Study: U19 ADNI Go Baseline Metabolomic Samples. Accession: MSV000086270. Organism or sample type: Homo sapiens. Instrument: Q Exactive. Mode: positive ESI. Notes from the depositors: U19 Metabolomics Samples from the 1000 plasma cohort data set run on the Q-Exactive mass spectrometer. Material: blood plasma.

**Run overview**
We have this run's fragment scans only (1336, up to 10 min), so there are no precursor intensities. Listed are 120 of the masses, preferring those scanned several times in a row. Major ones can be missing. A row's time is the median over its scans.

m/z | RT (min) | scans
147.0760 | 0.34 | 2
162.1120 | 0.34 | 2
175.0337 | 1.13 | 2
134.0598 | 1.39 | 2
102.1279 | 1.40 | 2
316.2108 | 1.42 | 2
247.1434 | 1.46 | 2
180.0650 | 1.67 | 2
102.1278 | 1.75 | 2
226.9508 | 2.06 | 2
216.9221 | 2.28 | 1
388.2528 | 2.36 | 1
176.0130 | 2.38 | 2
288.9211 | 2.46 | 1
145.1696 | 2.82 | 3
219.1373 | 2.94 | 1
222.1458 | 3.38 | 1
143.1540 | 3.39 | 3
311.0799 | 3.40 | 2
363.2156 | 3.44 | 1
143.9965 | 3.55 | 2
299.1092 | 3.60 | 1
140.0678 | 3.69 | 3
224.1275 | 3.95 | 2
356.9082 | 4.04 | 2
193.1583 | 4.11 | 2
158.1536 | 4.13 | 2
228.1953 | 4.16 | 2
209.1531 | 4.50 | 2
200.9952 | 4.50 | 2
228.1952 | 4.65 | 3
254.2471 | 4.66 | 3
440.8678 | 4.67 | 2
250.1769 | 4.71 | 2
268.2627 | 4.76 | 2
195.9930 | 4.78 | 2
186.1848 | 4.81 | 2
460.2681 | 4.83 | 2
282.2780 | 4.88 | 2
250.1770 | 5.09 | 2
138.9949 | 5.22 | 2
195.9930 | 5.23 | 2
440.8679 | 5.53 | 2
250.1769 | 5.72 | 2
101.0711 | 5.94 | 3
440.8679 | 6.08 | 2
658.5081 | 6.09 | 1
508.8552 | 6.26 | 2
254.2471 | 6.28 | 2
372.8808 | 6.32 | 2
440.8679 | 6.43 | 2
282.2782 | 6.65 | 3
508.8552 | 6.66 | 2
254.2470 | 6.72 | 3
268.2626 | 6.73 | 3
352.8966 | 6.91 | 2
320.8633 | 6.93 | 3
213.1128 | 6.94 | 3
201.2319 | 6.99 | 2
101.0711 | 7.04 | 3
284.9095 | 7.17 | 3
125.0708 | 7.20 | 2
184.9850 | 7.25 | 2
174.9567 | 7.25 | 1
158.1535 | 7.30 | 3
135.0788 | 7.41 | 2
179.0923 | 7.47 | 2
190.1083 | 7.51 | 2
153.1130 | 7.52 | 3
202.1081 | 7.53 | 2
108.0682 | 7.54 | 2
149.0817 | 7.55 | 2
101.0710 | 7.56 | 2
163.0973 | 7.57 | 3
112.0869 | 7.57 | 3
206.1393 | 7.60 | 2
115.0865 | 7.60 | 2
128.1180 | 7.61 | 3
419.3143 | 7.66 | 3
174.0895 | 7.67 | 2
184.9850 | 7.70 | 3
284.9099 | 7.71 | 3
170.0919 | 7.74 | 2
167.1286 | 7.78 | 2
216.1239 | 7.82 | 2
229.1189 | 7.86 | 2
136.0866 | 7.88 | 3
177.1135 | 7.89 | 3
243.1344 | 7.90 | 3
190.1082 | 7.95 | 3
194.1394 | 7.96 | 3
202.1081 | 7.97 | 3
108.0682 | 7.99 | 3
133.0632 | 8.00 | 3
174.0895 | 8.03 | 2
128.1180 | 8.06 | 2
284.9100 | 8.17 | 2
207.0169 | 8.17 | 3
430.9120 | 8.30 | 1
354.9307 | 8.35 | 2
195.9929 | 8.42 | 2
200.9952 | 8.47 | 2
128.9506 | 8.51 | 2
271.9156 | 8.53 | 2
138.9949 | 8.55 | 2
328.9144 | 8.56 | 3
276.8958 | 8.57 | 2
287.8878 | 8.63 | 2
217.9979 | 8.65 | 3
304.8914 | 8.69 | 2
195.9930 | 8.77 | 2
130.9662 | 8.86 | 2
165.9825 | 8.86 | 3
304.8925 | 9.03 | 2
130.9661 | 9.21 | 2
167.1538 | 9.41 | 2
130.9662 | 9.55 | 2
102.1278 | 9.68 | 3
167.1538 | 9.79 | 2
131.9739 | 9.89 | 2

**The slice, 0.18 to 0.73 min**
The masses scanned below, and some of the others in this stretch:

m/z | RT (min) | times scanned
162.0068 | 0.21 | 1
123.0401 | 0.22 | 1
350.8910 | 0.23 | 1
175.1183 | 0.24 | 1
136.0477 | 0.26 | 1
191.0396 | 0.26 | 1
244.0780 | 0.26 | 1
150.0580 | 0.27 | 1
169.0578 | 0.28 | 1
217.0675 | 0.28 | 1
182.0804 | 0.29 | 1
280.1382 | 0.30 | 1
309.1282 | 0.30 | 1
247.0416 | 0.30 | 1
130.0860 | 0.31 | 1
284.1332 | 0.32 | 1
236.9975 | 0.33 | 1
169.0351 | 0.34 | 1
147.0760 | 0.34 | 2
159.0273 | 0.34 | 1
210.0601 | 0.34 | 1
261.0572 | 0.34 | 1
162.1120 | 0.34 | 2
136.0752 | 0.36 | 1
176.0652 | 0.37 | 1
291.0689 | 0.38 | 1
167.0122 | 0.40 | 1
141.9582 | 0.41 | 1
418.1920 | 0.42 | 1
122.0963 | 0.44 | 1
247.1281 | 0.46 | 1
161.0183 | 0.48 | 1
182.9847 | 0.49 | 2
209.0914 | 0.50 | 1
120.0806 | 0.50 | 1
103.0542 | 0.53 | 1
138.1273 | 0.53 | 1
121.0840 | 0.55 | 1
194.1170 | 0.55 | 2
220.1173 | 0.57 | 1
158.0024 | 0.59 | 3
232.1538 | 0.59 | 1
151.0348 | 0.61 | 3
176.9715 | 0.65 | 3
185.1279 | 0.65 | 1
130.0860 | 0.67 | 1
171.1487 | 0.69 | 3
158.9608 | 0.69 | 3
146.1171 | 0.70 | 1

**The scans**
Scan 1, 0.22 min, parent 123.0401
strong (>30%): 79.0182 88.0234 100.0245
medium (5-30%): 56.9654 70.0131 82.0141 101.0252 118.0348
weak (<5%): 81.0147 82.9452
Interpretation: Likely magnesium adduct ion: MgC4H7N2O+. This scan alone may not settle the call.

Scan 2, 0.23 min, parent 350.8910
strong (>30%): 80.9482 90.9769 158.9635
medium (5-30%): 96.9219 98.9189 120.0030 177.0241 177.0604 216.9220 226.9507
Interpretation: Likely inorganic or metal-containing ion.

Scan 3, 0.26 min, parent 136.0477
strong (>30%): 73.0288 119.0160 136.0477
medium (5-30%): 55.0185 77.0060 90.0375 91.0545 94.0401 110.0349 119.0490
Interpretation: Ion formula C4H7N3NaO+; adduct and structure open. This ion alone may not settle the call. Much of the strong signal is not assigned to this ion.

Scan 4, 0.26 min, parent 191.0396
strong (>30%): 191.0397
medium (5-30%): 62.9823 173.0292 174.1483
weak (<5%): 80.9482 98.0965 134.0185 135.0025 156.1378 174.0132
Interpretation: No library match. No confident formula. Losses from the precursor: H2O to 173.0292.

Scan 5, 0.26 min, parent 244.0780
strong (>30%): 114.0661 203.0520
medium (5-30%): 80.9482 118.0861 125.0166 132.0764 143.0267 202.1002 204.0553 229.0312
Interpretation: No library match. No confident formula. Fragments with one fitting formula: 118.0861 C5H12NO2+.

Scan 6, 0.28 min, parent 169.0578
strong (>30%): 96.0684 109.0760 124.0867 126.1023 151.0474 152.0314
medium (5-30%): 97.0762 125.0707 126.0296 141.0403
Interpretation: Best structure, with high confidence: Glutamine, NC(=O)CCC(N)C(=O)O (C5H10N2O3, [M+Na]+). Likely class: Carboxylic acids and derivatives.
Possible structures for C5H10N2O3 [M+Na]+ (probability):
0.92 Glutamine, NC(=O)CCC(N)C(=O)O
0.08 not listed
Annotated peaks:
m/z 151.0474 C5H8N2NaO2+ (H2O lost)
m/z 152.0314 C5H7NNaO3+ (NH3 lost)

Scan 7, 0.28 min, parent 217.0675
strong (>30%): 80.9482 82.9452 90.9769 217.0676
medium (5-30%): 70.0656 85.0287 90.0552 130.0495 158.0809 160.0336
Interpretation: Tentative composition C7H14NaO6+. The call may need more than this one scan. Much of the strong signal is not assigned to this ion.

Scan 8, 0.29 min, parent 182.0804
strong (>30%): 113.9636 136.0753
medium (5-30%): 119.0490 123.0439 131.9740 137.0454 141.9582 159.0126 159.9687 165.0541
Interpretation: Ion formula C9H12NO3+; adduct and structure open. Much of the strong signal is not assigned to this ion.

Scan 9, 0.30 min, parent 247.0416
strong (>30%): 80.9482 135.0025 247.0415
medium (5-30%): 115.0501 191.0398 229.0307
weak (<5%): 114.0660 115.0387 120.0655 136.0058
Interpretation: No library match. No confident formula. Losses from the precursor: H2O to 229.0307.

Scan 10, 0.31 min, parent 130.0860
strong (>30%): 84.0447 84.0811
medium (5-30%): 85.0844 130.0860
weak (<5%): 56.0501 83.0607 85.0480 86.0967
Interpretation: [M+H]+ of C6H11NO2; best candidate, uncertain: Pipecolic acid, O=C(O)C1CCCCN1. Likely class: Carboxylic acids and derivatives.
Possible structures for C6H11NO2 [M+H]+ (probability):
0.69 Pipecolic acid, O=C(O)C1CCCCN1
0.31 not listed
Annotated peaks:
m/z 84.0447 C4H6NO+ (C2H6O lost)
m/z 84.0811 C5H10N+ (CH2O2 lost)
m/z 86.0967 C5H12N+ (CO2 lost)
m/z 130.0860 C6H12NO2+ precursor

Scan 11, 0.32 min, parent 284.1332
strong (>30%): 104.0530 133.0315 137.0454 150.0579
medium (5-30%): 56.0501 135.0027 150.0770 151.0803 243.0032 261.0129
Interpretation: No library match. No confident formula. Fragments with one fitting formula: 150.0770 C6H8N5+, 137.0454 C5H5N4O+.

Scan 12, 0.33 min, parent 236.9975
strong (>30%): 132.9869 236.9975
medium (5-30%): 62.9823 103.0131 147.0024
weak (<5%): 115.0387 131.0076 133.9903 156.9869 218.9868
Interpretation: Likely inorganic or metal-containing ion. This scan alone may not settle the call.

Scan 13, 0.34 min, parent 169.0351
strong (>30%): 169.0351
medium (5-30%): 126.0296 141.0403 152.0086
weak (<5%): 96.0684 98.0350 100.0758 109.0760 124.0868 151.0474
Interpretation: [M+H]+ of C5H4N4O3, probably Uric acid, O=c1[nH]c(=O)c2[nH]c(O)nc2[nH]1. Likely class: Imidazopyrimidines.
Possible structures for C5H4N4O3 [M+H]+ (probability):
0.85 Uric acid, O=c1[nH]c(=O)c2[nH]c(O)nc2[nH]1
0.04 2,4-dihydro-1H-pyrazolo[4,3-d]pyrimidine-3,5,7-trione, O=c1[nH]c(=O)c2[nH][nH]c(=O)c2[nH]1
0.11 not listed
Annotated peaks:
m/z 98.0350 C3H4N3O+ (C2HNO2 lost)
m/z 126.0296 C4H4N3O2+ (HNCO lost)
m/z 141.0403 C4H5N4O2+ (CO lost)
m/z 169.0351 C5H5N4O3+ precursor

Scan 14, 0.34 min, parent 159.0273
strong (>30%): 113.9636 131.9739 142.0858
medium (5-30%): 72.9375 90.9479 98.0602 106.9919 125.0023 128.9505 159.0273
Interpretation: Likely inorganic or metal-containing ion. This scan alone may not settle the call.

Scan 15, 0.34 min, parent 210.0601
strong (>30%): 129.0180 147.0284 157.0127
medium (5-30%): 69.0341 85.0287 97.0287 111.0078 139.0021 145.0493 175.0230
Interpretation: [M+NH4]+ of C6H8O7, probably Citric acid, O=C(O)CC(O)(CC(=O)O)C(=O)O. Likely class: Carboxylic acids and derivatives.
Possible structures for C6H8O7 [M+NH4]+ (probability):
0.89 Citric acid, O=C(O)CC(O)(CC(=O)O)C(=O)O
0.11 not listed
Annotated peaks:
m/z 69.0341 C4H5O+ (C2H7NO6 lost)
m/z 85.0287 C4H5O2+ (C2H7NO5 lost)
m/z 97.0287 C5H5O2+
m/z 111.0078 C5H3O3+
m/z 129.0180 C5H5O4+
m/z 147.0284 C5H7O5+ (CH5NO2 lost)
m/z 157.0127 C6H5O5+ (2 H2O + NH3 lost)
m/z 175.0230 C6H7O6+ (H2O + NH3 lost)

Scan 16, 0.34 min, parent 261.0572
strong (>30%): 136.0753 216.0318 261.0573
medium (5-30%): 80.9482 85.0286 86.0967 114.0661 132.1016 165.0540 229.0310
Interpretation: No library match. No confident formula. Losses from the precursor: CH4O to 229.0310. Fragments with one fitting formula: 85.0286 C4H5O2+.

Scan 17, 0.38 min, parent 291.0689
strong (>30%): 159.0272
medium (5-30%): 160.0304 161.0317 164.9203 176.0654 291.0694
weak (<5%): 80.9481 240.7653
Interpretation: [M+Na]+ of C10H12N4O5, probably Inosine, O=c1nc[nH]c2c1ncn2C1OC(CO)C(O)C1O. Likely class: Purine nucleosides.
Possible structures for C10H12N4O5 [M+Na]+ (probability):
0.82 Inosine, O=c1nc[nH]c2c1ncn2C1OC(CO)C(O)C1O
0.03 Allopurinol riboside, OCC1OC(n2ncc3c(O)ncnc32)C(O)C1O
0.15 not listed
Annotated peaks:
m/z 159.0272 C5H4N4NaO+ (C5H8O4 lost)
m/z 291.0694 C10H12N4NaO5+ precursor

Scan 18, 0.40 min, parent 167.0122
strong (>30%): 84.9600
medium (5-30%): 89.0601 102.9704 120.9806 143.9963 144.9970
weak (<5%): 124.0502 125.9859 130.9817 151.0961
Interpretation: Likely inorganic or metal-containing ion.

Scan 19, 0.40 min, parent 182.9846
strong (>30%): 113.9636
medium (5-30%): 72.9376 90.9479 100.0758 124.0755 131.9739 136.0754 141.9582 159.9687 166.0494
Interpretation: Likely inorganic or metal-containing ion.

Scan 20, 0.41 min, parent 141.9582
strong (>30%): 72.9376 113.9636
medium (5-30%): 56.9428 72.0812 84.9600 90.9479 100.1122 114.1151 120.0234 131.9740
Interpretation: Likely inorganic or metal-containing ion.

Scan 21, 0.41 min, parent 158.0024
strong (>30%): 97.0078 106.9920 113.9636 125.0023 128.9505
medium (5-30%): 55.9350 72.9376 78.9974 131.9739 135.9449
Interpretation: Likely inorganic or metal-containing ion. This scan alone may not settle the call.

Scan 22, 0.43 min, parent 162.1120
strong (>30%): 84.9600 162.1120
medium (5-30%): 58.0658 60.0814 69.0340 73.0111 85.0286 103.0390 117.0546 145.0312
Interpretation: Ion formula C7H16NO3+; adduct and structure open.

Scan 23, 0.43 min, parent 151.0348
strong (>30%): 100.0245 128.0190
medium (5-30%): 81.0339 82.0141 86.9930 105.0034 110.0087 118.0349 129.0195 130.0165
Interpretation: Likely magnesium adduct ion: MgC5H7N2O2+.

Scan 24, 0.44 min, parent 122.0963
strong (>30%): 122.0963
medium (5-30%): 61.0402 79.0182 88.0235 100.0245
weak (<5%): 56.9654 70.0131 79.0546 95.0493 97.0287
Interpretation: Tentative composition C8H12N+. This scan alone may not settle the call.

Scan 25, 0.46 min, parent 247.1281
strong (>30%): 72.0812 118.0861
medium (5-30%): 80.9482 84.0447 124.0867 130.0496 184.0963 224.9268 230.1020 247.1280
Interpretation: [M+H]+ of C10H18N2O5; best candidate, uncertain: gamma-glutamylvaline, CC(C)C(NC(=O)CCC(N)C(=O)O)C(=O)O. Likely class: Carboxylic acids and derivatives.
Possible structures for C10H18N2O5 [M+H]+ (probability):
0.70 gamma-glutamylvaline, CC(C)C(NC(=O)CCC(N)C(=O)O)C(=O)O
0.04 2-amino-5-[[(1S)-1-carboxybutyl]amino]-5-oxopentanoic acid, CCCC(NC(=O)CCC(N)C(=O)O)C(=O)O
0.26 not listed
Annotated peaks:
m/z 72.0812 C4H10N+ (C6H9NO5 lost)
m/z 84.0447 C4H6NO+ (C6H13NO4 lost)
m/z 118.0861 C5H12NO2+ (C5H7NO3 lost)
m/z 130.0496 C5H8NO3+ (C5H11NO2 lost)
m/z 184.0963 C9H14NO3+ (CH5NO2 lost)
m/z 230.1020 C10H16NO5+ (NH3 lost)
m/z 247.1280 C10H19N2O5+ precursor

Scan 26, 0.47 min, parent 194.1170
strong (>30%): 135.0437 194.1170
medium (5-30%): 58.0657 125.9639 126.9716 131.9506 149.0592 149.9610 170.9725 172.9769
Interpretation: Ion formula C11H16NO2+; adduct and structure open. This scan alone may not settle the call.

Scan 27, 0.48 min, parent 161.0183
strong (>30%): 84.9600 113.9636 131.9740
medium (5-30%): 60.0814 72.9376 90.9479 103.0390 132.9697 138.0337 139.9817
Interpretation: Likely inorganic or metal-containing ion.

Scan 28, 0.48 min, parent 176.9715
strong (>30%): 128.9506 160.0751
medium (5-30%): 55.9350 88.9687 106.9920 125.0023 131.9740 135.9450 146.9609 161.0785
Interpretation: Likely iron adduct ion: FeC3H7NO4+.

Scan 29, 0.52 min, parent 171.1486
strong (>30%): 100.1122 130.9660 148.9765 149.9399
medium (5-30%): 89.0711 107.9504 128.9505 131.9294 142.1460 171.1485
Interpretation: Likely formula C9H18N2O ([M+H]+, ion C9H19N2O+). Much of the strong signal is not assigned to this ion.

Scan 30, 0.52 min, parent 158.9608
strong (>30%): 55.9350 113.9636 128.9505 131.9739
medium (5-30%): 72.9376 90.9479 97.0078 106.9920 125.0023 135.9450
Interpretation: Likely inorganic or metal-containing ion.

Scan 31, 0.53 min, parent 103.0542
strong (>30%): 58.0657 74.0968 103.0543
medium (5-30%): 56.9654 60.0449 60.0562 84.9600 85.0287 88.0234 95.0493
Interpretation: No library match. No confident formula.

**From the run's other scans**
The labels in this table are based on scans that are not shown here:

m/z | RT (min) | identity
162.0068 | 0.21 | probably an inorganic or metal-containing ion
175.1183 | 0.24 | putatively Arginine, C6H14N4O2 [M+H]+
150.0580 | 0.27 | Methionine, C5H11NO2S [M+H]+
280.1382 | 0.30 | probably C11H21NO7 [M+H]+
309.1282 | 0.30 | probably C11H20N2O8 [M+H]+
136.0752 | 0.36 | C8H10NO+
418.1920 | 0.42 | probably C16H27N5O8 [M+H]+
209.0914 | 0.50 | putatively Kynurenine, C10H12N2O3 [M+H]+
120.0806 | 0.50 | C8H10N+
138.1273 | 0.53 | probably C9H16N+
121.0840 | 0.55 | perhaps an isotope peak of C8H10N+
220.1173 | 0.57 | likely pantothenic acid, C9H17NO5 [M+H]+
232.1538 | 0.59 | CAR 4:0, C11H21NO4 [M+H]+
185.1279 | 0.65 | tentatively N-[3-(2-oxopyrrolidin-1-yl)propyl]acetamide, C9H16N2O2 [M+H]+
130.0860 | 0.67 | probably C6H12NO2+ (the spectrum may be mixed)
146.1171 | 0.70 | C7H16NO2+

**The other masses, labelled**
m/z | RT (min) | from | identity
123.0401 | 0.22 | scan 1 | probably a magnesium adduct ion
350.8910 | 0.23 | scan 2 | probably an inorganic or metal-containing ion
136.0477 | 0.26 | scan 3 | probably C4H7N3NaO+ (the spectrum may be mixed)
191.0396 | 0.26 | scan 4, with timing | probably [M+2Na-H]+ of the molecule that gives 169.0578 (Glutamine)
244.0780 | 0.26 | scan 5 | no label
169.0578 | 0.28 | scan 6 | Glutamine, C5H10N2O3 [M+Na]+
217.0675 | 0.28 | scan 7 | tentatively C7H14NaO6+ (the spectrum may be mixed)
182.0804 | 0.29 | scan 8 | probably C9H12NO3+ (the spectrum may be mixed)
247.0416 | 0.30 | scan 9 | no label
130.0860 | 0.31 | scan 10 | tentatively Pipecolic acid, C6H11NO2 [M+H]+
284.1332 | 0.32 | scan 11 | no label
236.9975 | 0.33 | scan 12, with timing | probably [M+2Na-H]+ of the molecule that gives 210.0601 (likely Citric acid)
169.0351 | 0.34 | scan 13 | likely Uric acid, C5H4N4O3 [M+H]+
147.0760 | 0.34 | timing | probably [M+H]+ of the molecule that gives 169.0578 (Glutamine)
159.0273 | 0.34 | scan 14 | probably an inorganic or metal-containing ion
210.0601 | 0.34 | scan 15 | likely Citric acid, C6H8O7 [M+NH4]+
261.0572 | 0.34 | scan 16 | no label
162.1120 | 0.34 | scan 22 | probably C7H16NO3+
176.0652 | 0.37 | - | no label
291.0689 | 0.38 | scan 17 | likely Inosine, C10H12N4O5 [M+Na]+
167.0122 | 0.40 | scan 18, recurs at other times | probably an inorganic or metal-containing ion (perhaps background, or a peak's tail)
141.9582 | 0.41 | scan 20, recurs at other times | probably an inorganic or metal-containing ion (perhaps background, or a peak's tail)
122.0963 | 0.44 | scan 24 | tentatively C8H12N+
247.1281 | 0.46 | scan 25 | tentatively gamma-glutamylvaline, C10H18N2O5 [M+H]+
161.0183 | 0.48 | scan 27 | probably an inorganic or metal-containing ion
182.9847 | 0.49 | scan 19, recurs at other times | probably an inorganic or metal-containing ion (perhaps background, or a peak's tail)
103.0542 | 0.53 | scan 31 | no label
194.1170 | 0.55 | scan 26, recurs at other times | probably C11H16NO2+ (perhaps background, or a peak's tail)
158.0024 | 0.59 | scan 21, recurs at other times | probably an inorganic or metal-containing ion (perhaps background, or a peak's tail)
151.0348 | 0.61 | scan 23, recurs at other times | probably a magnesium adduct ion (perhaps background, or a peak's tail)
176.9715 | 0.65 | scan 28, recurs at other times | probably an iron adduct ion (perhaps background, or a peak's tail)
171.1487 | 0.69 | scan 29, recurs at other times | probably C9H18N2O [M+H]+ (the spectrum may be mixed) (perhaps background, or a peak's tail)
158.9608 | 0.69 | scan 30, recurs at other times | probably an inorganic or metal-containing ion (perhaps background, or a peak's tail)

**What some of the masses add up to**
- At 0.28 min, 3 masses probably come from one molecule, Glutamine (C5H10N2O3): 169.0578 [M+Na]+, 147.0760 [M+H]+ and 191.0396 [M+2Na-H]+.
- At 0.34 min, 2 masses probably come from one molecule, likely Citric acid (C6H8O7): 210.0601 [M+NH4]+ and 236.9975 [M+2Na-H]+.